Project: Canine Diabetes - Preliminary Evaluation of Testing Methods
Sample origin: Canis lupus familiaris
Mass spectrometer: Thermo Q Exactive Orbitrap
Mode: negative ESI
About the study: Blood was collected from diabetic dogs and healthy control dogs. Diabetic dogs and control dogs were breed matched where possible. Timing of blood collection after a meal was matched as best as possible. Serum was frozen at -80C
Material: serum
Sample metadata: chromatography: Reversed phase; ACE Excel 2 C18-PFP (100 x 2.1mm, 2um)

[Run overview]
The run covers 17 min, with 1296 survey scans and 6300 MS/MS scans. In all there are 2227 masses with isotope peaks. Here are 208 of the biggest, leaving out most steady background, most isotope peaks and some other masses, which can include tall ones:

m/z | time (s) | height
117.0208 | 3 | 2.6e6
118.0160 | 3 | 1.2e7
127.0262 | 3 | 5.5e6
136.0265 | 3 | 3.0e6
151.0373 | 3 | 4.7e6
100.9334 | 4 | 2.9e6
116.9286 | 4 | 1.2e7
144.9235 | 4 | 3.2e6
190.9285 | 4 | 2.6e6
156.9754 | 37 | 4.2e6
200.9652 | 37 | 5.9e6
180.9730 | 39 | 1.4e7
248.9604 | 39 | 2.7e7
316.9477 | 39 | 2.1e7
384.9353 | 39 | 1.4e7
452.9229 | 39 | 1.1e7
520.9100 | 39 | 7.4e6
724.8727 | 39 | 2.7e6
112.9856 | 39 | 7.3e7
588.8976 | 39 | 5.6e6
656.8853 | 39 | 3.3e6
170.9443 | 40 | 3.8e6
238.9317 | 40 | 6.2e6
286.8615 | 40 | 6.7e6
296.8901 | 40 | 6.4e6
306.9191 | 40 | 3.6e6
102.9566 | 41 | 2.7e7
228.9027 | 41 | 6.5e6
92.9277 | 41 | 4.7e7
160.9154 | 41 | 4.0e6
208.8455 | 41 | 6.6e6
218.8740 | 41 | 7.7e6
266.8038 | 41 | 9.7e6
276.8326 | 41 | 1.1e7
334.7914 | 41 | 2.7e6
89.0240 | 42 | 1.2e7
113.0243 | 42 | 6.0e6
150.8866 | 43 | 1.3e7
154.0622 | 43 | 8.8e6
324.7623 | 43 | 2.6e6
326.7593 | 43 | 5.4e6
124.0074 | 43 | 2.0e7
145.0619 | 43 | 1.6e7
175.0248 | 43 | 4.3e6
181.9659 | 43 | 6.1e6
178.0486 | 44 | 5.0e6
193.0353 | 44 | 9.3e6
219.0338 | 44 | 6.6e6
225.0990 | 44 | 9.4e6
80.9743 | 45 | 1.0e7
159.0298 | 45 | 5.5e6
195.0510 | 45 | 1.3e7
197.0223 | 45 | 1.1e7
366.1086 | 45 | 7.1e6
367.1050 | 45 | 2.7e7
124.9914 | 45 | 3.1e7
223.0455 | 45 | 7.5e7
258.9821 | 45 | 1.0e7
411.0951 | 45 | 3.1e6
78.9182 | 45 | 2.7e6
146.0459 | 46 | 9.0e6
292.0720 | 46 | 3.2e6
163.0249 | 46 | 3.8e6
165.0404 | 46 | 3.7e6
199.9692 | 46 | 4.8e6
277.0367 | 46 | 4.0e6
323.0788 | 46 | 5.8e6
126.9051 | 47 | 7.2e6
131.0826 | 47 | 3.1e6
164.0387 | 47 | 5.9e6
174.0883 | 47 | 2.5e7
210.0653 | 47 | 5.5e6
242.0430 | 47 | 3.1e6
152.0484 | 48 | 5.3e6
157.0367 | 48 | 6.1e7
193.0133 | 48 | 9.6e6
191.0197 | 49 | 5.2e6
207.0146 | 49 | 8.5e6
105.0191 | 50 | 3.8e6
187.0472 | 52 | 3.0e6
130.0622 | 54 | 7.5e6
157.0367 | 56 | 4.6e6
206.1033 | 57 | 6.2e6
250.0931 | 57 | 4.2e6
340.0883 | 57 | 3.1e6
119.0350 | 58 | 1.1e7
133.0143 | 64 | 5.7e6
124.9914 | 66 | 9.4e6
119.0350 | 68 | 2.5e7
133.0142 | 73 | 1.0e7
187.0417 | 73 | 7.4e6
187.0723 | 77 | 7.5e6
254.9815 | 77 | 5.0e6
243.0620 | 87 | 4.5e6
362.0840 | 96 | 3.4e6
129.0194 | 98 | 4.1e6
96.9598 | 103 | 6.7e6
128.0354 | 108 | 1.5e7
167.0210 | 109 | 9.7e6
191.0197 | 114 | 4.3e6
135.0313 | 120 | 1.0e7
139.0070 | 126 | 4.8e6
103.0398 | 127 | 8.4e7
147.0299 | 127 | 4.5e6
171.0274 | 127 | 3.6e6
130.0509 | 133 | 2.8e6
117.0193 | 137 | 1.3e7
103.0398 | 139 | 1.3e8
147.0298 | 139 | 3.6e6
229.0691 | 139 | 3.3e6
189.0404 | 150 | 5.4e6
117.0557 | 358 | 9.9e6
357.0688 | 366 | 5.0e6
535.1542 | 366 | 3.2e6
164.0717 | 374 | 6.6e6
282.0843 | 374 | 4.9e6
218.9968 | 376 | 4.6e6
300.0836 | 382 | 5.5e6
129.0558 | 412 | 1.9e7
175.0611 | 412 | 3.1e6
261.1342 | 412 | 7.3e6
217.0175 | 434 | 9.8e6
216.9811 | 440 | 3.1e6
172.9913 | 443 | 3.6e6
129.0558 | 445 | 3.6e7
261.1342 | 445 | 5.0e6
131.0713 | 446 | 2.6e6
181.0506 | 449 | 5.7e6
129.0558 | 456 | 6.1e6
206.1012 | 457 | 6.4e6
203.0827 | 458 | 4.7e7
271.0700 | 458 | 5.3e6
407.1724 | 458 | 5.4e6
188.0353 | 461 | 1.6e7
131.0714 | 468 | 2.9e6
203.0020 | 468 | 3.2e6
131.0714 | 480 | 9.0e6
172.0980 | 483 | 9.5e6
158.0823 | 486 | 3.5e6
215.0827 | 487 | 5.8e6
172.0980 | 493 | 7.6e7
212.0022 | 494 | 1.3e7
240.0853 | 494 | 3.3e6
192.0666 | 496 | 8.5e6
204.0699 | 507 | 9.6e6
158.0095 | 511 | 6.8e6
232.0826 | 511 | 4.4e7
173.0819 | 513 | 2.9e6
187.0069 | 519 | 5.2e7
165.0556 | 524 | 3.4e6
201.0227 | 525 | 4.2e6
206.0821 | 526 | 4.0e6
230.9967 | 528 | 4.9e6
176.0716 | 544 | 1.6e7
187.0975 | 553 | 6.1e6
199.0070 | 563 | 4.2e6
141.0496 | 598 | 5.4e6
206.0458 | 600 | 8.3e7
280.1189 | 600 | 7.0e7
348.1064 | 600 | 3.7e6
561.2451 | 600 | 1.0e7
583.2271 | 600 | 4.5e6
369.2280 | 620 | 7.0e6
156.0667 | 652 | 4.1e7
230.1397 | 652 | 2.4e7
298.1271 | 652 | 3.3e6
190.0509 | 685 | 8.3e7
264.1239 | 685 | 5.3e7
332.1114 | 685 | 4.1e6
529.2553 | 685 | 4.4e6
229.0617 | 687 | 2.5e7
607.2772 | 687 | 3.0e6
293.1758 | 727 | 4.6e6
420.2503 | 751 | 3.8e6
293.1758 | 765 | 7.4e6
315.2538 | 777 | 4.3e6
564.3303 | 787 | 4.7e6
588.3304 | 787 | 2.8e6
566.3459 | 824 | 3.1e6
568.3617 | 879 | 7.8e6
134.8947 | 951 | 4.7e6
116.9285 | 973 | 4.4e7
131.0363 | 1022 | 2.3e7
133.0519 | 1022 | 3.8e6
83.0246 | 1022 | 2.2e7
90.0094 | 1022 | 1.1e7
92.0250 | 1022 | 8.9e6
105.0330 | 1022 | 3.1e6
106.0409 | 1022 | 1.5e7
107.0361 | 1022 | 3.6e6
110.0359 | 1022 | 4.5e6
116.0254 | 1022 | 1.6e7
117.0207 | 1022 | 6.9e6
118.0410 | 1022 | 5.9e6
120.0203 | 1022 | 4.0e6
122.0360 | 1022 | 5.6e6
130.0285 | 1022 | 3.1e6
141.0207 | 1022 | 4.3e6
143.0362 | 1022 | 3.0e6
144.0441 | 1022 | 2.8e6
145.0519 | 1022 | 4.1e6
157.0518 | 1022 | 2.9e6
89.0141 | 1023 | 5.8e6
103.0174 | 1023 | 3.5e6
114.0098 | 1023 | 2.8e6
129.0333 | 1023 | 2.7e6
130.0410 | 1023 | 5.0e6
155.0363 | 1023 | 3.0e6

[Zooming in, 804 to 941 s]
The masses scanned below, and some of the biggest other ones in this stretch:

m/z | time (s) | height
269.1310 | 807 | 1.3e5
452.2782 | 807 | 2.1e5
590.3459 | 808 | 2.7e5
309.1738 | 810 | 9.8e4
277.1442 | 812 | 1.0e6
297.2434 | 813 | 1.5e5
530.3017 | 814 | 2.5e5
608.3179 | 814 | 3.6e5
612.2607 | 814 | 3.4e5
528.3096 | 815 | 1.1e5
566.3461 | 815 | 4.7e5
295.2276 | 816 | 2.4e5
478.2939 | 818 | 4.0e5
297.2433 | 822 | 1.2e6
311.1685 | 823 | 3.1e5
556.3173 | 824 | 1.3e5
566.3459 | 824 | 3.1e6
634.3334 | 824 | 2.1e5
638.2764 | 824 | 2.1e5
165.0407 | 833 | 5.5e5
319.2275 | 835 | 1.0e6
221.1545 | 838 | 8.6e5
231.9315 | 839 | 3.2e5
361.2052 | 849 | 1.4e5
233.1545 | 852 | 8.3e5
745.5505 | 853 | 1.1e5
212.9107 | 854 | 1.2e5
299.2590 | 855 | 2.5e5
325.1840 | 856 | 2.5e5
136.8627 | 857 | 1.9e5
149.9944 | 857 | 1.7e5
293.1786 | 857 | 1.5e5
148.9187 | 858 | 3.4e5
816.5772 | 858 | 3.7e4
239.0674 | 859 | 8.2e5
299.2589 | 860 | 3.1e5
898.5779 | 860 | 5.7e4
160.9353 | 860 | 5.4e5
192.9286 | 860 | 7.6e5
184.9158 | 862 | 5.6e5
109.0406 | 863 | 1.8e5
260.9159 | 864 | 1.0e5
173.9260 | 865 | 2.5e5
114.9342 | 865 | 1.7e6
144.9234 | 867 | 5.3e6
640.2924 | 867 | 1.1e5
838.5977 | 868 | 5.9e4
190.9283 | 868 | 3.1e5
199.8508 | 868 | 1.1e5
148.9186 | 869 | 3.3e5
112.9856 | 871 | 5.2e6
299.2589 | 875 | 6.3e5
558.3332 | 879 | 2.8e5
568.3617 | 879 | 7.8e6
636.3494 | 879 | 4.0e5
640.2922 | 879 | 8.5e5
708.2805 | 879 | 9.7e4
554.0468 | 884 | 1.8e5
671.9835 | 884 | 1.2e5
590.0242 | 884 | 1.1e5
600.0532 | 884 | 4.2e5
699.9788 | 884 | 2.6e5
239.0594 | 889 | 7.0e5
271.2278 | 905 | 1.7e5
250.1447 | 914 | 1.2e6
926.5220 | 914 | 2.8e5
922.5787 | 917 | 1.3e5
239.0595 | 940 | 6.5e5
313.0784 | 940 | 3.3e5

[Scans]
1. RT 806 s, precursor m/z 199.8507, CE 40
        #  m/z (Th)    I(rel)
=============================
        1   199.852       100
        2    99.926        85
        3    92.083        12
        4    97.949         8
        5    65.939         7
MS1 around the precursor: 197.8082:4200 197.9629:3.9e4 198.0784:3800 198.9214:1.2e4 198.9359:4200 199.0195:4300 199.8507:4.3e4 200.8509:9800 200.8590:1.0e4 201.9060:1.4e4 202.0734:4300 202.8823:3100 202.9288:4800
Likely inorganic or metal-containing ion.

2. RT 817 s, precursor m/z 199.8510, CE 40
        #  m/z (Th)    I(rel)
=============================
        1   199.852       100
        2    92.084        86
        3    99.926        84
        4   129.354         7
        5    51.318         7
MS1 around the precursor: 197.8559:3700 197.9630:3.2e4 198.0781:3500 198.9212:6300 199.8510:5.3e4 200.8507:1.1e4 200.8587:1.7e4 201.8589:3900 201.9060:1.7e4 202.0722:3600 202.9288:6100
Likely inorganic or metal-containing ion. This scan alone may not settle the call.

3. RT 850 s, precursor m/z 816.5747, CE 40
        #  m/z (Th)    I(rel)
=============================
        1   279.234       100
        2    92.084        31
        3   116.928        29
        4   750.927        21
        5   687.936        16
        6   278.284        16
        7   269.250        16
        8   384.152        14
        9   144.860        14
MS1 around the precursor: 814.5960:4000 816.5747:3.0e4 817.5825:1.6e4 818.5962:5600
Tentative composition C44H83NO10P-.

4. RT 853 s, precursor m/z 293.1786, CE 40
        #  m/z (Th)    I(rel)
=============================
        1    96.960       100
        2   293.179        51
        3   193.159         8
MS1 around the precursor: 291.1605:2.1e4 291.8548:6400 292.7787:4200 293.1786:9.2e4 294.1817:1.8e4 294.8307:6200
Tentatively Myristyl sulfate, CCCCCCCCCCCCCCOS(=O)(=O)O or a related isomer (C14H30O4S, [M-H]-). Likely class: Organic sulfuric acids and derivatives. This scan alone may not settle the call.
Assigned peaks: 96.960 HO4S-; 193.159 C13H21O-; 293.179 C14H29O4S- (precursor)

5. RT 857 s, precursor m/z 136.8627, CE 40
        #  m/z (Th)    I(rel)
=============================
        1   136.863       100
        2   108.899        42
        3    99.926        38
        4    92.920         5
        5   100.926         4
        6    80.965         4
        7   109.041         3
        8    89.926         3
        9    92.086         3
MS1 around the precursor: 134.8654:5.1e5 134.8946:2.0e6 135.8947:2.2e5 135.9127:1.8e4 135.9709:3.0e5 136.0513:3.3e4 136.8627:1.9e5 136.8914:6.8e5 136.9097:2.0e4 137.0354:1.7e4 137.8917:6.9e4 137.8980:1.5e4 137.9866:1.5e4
Likely inorganic or metal-containing ion. The spectrum may be mixed.

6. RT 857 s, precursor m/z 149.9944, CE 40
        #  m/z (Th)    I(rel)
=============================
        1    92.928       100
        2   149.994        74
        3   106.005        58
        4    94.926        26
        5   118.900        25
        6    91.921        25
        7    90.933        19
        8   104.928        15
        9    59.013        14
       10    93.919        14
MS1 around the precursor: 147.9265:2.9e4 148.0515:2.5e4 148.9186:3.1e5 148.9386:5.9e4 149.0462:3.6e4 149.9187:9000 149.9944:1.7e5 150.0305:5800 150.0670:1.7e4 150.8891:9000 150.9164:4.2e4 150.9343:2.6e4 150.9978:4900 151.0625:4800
Likely inorganic or metal-containing ion.

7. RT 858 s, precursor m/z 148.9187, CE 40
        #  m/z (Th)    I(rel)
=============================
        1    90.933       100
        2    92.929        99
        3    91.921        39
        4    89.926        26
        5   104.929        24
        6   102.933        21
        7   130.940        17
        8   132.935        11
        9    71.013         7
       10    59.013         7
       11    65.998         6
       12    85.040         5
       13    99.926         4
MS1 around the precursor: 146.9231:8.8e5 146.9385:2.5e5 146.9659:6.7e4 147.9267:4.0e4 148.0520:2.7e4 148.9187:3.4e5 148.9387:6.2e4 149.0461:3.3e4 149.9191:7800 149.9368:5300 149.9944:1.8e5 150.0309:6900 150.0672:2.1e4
Likely inorganic or metal-containing ion.

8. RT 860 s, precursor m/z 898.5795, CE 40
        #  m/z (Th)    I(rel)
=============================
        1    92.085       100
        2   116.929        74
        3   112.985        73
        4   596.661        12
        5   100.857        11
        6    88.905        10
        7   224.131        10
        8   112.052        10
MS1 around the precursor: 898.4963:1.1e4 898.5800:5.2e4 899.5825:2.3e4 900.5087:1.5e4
Tentative composition C48H85NO12P-. This ion alone may not settle the call. Much of the strong signal is not assigned to this ion.

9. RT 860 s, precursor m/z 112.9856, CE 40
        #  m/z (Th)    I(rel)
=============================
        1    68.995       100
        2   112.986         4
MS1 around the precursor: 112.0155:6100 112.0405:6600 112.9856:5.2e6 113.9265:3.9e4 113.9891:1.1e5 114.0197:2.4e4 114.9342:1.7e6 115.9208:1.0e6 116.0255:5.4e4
[M-H]- of C2HF3O2, probably Trifluoroacetic acid, O=C(O)C(F)(F)F. Likely class: Carboxylic acids and derivatives.
Assigned peaks: 68.995 CF3-; 112.986 C2F3O2- (precursor)
Ranked candidates for C2HF3O2 [M-H]-: Trifluoroacetic acid, O=C(O)C(F)(F)F: 81%; something else: 19%

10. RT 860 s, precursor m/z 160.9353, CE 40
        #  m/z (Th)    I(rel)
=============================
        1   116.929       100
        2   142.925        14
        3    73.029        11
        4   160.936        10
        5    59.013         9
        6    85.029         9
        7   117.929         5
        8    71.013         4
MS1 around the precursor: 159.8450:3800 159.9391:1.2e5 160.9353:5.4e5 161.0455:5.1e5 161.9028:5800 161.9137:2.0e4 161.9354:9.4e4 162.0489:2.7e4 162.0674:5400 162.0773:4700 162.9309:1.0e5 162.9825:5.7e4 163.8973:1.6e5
Likely inorganic or metal-containing ion.

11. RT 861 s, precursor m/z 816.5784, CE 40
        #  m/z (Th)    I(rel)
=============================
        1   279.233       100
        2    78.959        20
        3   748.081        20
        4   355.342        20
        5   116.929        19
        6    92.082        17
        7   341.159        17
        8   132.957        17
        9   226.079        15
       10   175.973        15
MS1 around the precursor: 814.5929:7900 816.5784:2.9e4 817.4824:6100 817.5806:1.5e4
Tentative composition C44H83NO10P-.
Assigned peaks: 78.959 O3P-; 132.957 C2NO4P-•; 279.233 C18H31O2-

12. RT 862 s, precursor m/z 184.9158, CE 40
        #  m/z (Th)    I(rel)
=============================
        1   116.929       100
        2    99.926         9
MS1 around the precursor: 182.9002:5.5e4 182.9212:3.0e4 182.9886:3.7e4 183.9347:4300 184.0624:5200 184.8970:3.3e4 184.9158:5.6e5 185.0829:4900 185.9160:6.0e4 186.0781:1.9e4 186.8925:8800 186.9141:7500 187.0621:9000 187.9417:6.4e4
Likely inorganic or metal-containing ion.

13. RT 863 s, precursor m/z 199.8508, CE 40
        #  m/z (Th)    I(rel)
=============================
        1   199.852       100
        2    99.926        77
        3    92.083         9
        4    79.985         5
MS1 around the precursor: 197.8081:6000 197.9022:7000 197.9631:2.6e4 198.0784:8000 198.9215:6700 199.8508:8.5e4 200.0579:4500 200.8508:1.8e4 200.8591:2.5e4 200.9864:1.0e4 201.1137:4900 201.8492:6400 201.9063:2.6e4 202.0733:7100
Likely inorganic or metal-containing ion. This scan alone may not settle the call.

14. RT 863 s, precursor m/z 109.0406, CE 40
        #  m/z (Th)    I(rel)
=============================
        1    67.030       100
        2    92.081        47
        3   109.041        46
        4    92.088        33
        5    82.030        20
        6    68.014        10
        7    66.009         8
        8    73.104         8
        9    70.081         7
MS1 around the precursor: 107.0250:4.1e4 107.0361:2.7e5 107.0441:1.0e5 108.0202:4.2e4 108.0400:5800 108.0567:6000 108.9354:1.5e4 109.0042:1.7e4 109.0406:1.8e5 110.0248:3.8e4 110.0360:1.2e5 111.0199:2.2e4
Likely formula C5H6N2O ([M-H]-, ion C5H5N2O-). This scan alone may not settle the call.
Assigned peaks: 67.030 C3H3N2-; 68.014 C3H2NO-; 82.030 C4H4NO-; 109.041 C5H5N2O- (precursor)
Ranked candidates for C5H6N2O [M-H]-: N-[(Z)-2-cyanoethenyl]acetamide, CC(=O)NC=CC#N: 45%; N-(1-cyanoethenyl)acetamide, C=C(C#N)NC(C)=O: 11%; 1-Acetylimidazole, CC(=O)n1ccnc1: 3%; something else: 41%

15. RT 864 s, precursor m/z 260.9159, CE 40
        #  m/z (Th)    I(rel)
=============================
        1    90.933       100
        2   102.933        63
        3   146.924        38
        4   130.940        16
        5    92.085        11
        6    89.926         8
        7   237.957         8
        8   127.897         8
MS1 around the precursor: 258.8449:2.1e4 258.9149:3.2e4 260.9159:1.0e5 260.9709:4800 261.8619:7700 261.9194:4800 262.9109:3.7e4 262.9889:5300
Likely inorganic or metal-containing ion.

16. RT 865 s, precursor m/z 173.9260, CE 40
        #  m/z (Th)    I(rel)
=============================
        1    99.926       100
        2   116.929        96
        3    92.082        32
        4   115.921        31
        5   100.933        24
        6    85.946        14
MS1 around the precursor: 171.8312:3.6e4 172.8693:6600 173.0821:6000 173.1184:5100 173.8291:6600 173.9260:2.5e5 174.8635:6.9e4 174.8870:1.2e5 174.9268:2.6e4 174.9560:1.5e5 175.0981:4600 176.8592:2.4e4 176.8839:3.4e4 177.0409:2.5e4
Likely inorganic or metal-containing ion.

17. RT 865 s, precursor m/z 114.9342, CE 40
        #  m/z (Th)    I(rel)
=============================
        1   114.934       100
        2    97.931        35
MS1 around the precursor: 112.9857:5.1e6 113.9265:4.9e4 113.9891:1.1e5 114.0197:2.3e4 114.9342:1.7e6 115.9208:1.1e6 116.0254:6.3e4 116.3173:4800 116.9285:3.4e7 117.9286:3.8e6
Likely inorganic or metal-containing ion. This scan alone may not settle the call.

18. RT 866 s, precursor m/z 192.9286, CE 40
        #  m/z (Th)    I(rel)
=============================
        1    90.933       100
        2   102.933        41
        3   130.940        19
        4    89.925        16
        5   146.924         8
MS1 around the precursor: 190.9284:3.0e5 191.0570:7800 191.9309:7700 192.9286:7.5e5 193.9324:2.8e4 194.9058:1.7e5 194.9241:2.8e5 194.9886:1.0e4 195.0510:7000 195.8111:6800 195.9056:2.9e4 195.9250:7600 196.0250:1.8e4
Likely inorganic or metal-containing ion.

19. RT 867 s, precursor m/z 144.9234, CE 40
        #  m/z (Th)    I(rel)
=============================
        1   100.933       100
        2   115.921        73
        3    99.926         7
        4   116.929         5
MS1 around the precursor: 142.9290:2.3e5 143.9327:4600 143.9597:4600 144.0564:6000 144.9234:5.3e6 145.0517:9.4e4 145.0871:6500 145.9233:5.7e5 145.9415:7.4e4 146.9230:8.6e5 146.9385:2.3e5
Likely inorganic or metal-containing ion.

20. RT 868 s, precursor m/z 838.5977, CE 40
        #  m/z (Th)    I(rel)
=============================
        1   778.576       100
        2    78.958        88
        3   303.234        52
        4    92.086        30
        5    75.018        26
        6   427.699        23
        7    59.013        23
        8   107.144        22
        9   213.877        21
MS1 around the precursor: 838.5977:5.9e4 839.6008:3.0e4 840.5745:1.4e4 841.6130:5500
Probably PC O-38:5, C46H84NO7P, as [M+HCOO]-.
Assigned peaks: 59.013 C2H3O2-; 78.958 O3P-; 303.234 C20H31O2-; 778.576 C45H81NO7P-

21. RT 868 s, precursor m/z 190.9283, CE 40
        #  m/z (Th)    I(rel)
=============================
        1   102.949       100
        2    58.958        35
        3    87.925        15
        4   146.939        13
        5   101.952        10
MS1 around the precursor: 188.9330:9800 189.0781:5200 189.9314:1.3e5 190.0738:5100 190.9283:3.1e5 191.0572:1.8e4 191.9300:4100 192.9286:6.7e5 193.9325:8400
Likely inorganic or metal-containing ion.

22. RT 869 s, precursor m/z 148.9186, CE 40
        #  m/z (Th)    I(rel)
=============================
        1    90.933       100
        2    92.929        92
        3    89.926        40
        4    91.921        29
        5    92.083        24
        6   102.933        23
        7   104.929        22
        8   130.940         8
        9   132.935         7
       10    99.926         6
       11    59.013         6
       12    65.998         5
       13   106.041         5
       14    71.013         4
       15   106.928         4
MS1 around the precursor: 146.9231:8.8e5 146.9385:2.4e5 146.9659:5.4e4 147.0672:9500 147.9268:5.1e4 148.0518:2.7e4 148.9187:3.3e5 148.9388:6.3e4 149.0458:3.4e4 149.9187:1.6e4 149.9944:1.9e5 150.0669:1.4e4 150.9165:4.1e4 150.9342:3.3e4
Likely inorganic or metal-containing ion.

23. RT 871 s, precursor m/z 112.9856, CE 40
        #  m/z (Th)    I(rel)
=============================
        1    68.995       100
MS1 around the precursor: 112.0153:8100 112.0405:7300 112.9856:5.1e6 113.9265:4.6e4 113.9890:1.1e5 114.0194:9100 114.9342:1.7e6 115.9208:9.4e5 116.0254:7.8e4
[M-H]- of C2HF3O2, probably Trifluoroacetic acid, O=C(O)C(F)(F)F. Likely class: Carboxylic acids and derivatives. This scan alone may not settle the call.
Assigned peaks: 68.995 CF3-
Ranked candidates for C2HF3O2 [M-H]-: Trifluoroacetic acid, O=C(O)C(F)(F)F: 77%; something else: 23%

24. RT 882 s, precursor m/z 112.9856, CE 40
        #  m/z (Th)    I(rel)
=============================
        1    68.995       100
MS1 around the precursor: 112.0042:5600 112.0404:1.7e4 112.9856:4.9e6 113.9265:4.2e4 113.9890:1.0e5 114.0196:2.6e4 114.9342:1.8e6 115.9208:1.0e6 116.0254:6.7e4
[M-H]- of C2HF3O2, probably Trifluoroacetic acid, O=C(O)C(F)(F)F. Likely class: Carboxylic acids and derivatives. This scan alone may not settle the call.
Assigned peaks: 68.995 CF3-
Ranked candidates for C2HF3O2 [M-H]-: Trifluoroacetic acid, O=C(O)C(F)(F)F: 77%; something else: 23%

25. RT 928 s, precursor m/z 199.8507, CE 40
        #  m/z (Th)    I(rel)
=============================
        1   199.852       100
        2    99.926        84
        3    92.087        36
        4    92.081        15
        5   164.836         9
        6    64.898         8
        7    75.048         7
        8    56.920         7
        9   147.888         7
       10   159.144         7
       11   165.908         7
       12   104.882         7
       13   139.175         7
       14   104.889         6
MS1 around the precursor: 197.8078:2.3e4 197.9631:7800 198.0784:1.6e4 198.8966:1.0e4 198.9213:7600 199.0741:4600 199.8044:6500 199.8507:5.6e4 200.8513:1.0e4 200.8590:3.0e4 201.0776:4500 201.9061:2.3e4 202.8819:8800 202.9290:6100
Likely inorganic or metal-containing ion.

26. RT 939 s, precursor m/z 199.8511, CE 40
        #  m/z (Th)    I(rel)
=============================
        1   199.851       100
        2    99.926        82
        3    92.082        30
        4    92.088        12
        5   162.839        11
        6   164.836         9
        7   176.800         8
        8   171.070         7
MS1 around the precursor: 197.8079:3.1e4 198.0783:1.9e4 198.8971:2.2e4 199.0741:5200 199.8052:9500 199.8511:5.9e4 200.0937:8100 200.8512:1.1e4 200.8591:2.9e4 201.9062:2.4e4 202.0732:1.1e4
Likely inorganic or metal-containing ion.

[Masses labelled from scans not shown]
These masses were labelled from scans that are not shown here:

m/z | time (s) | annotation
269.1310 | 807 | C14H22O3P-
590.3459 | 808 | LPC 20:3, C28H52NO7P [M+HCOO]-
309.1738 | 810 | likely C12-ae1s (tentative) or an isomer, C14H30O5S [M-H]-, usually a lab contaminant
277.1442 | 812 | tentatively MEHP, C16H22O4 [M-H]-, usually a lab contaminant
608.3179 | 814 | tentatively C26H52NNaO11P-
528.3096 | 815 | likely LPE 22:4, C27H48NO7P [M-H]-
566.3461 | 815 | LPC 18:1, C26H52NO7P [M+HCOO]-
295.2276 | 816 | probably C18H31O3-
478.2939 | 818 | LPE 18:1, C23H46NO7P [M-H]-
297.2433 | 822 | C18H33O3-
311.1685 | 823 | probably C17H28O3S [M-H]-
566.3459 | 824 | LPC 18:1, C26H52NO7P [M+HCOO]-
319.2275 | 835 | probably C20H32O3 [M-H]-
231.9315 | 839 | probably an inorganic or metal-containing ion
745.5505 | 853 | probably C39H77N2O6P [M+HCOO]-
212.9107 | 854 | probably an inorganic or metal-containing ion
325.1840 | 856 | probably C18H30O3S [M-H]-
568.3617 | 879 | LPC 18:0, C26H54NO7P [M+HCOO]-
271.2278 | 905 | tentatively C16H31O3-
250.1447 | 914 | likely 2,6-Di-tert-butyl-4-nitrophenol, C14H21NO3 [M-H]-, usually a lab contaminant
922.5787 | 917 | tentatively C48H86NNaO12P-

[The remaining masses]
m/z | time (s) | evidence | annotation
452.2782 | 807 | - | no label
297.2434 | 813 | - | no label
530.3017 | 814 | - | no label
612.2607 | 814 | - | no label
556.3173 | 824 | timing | probably [M+Cl]- of the molecule that gives 566.3459 (LPC 18:1)
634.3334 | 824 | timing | probably [M+HCOO+HCOONa]- of the molecule that gives 566.3459 (LPC 18:1)
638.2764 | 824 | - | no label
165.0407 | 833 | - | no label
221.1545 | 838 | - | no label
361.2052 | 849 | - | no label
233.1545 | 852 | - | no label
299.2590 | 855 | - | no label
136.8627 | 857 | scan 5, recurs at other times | probably an inorganic or metal-containing ion (perhaps background, or a peak's tail)
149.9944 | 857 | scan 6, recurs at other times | probably an inorganic or metal-containing ion (perhaps background, or a peak's tail)
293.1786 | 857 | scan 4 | tentatively Myristyl sulfate or an isomer, C14H30O4S [M-H]-, usually a lab contaminant
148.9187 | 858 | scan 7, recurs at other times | probably an inorganic or metal-containing ion (perhaps background, or a peak's tail)
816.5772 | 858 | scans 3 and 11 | tentatively C44H83NO10P-
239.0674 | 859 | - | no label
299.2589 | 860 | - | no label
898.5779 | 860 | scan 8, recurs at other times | tentatively C48H85NO12P- (the spectrum may be mixed) (perhaps background, or a peak's tail)
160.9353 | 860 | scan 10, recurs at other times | probably an inorganic or metal-containing ion (perhaps background, or a peak's tail)
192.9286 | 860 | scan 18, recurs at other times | probably an inorganic or metal-containing ion (perhaps background, or a peak's tail)
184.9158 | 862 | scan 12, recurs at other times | probably an inorganic or metal-containing ion (perhaps background, or a peak's tail)
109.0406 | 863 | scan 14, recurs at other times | probably C5H6N2O [M-H]- (perhaps background, or a peak's tail)
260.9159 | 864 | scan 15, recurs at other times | probably an inorganic or metal-containing ion (perhaps background, or a peak's tail)
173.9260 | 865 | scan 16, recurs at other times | probably an inorganic or metal-containing ion (perhaps background, or a peak's tail)
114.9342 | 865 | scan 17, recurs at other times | probably an inorganic or metal-containing ion (perhaps background, or a peak's tail)
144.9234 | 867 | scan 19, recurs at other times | probably an inorganic or metal-containing ion (perhaps background, or a peak's tail)
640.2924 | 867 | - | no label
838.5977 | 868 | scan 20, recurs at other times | likely PC O-38:5, C46H84NO7P [M+HCOO]- (perhaps background, or a peak's tail)
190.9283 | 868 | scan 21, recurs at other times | probably an inorganic or metal-containing ion (perhaps background, or a peak's tail)
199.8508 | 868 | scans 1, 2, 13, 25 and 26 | probably an inorganic or metal-containing ion
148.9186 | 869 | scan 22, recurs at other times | probably an inorganic or metal-containing ion (perhaps background, or a peak's tail)
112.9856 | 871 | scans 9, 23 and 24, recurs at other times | likely Trifluoroacetic acid, C2HF3O2 [M-H]-, usually a lab contaminant (perhaps background, or a peak's tail)
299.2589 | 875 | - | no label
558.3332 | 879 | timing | probably [M+Cl]- of the molecule that gives 568.3617 (LPC 18:0)
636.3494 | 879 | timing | probably [M+HCOO+HCOONa]- of the molecule that gives 568.3617 (LPC 18:0)
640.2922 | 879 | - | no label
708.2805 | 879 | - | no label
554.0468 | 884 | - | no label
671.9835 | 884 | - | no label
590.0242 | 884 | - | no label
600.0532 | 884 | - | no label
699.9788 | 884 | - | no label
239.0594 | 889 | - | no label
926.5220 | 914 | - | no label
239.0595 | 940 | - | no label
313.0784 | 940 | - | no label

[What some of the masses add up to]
- At 824 s, 3 masses probably come from one molecule, LPC 18:1 (C26H52NO7P): 566.3459 [M+HCOO]-, 556.3173 [M+Cl]- and 634.3334 [M+HCOO+HCOONa]-.
- At 879 s, 3 masses probably come from one molecule, LPC 18:0 (C26H54NO7P): 568.3617 [M+HCOO]-, 558.3332 [M+Cl]- and 636.3494 [M+HCOO+HCOONa]-.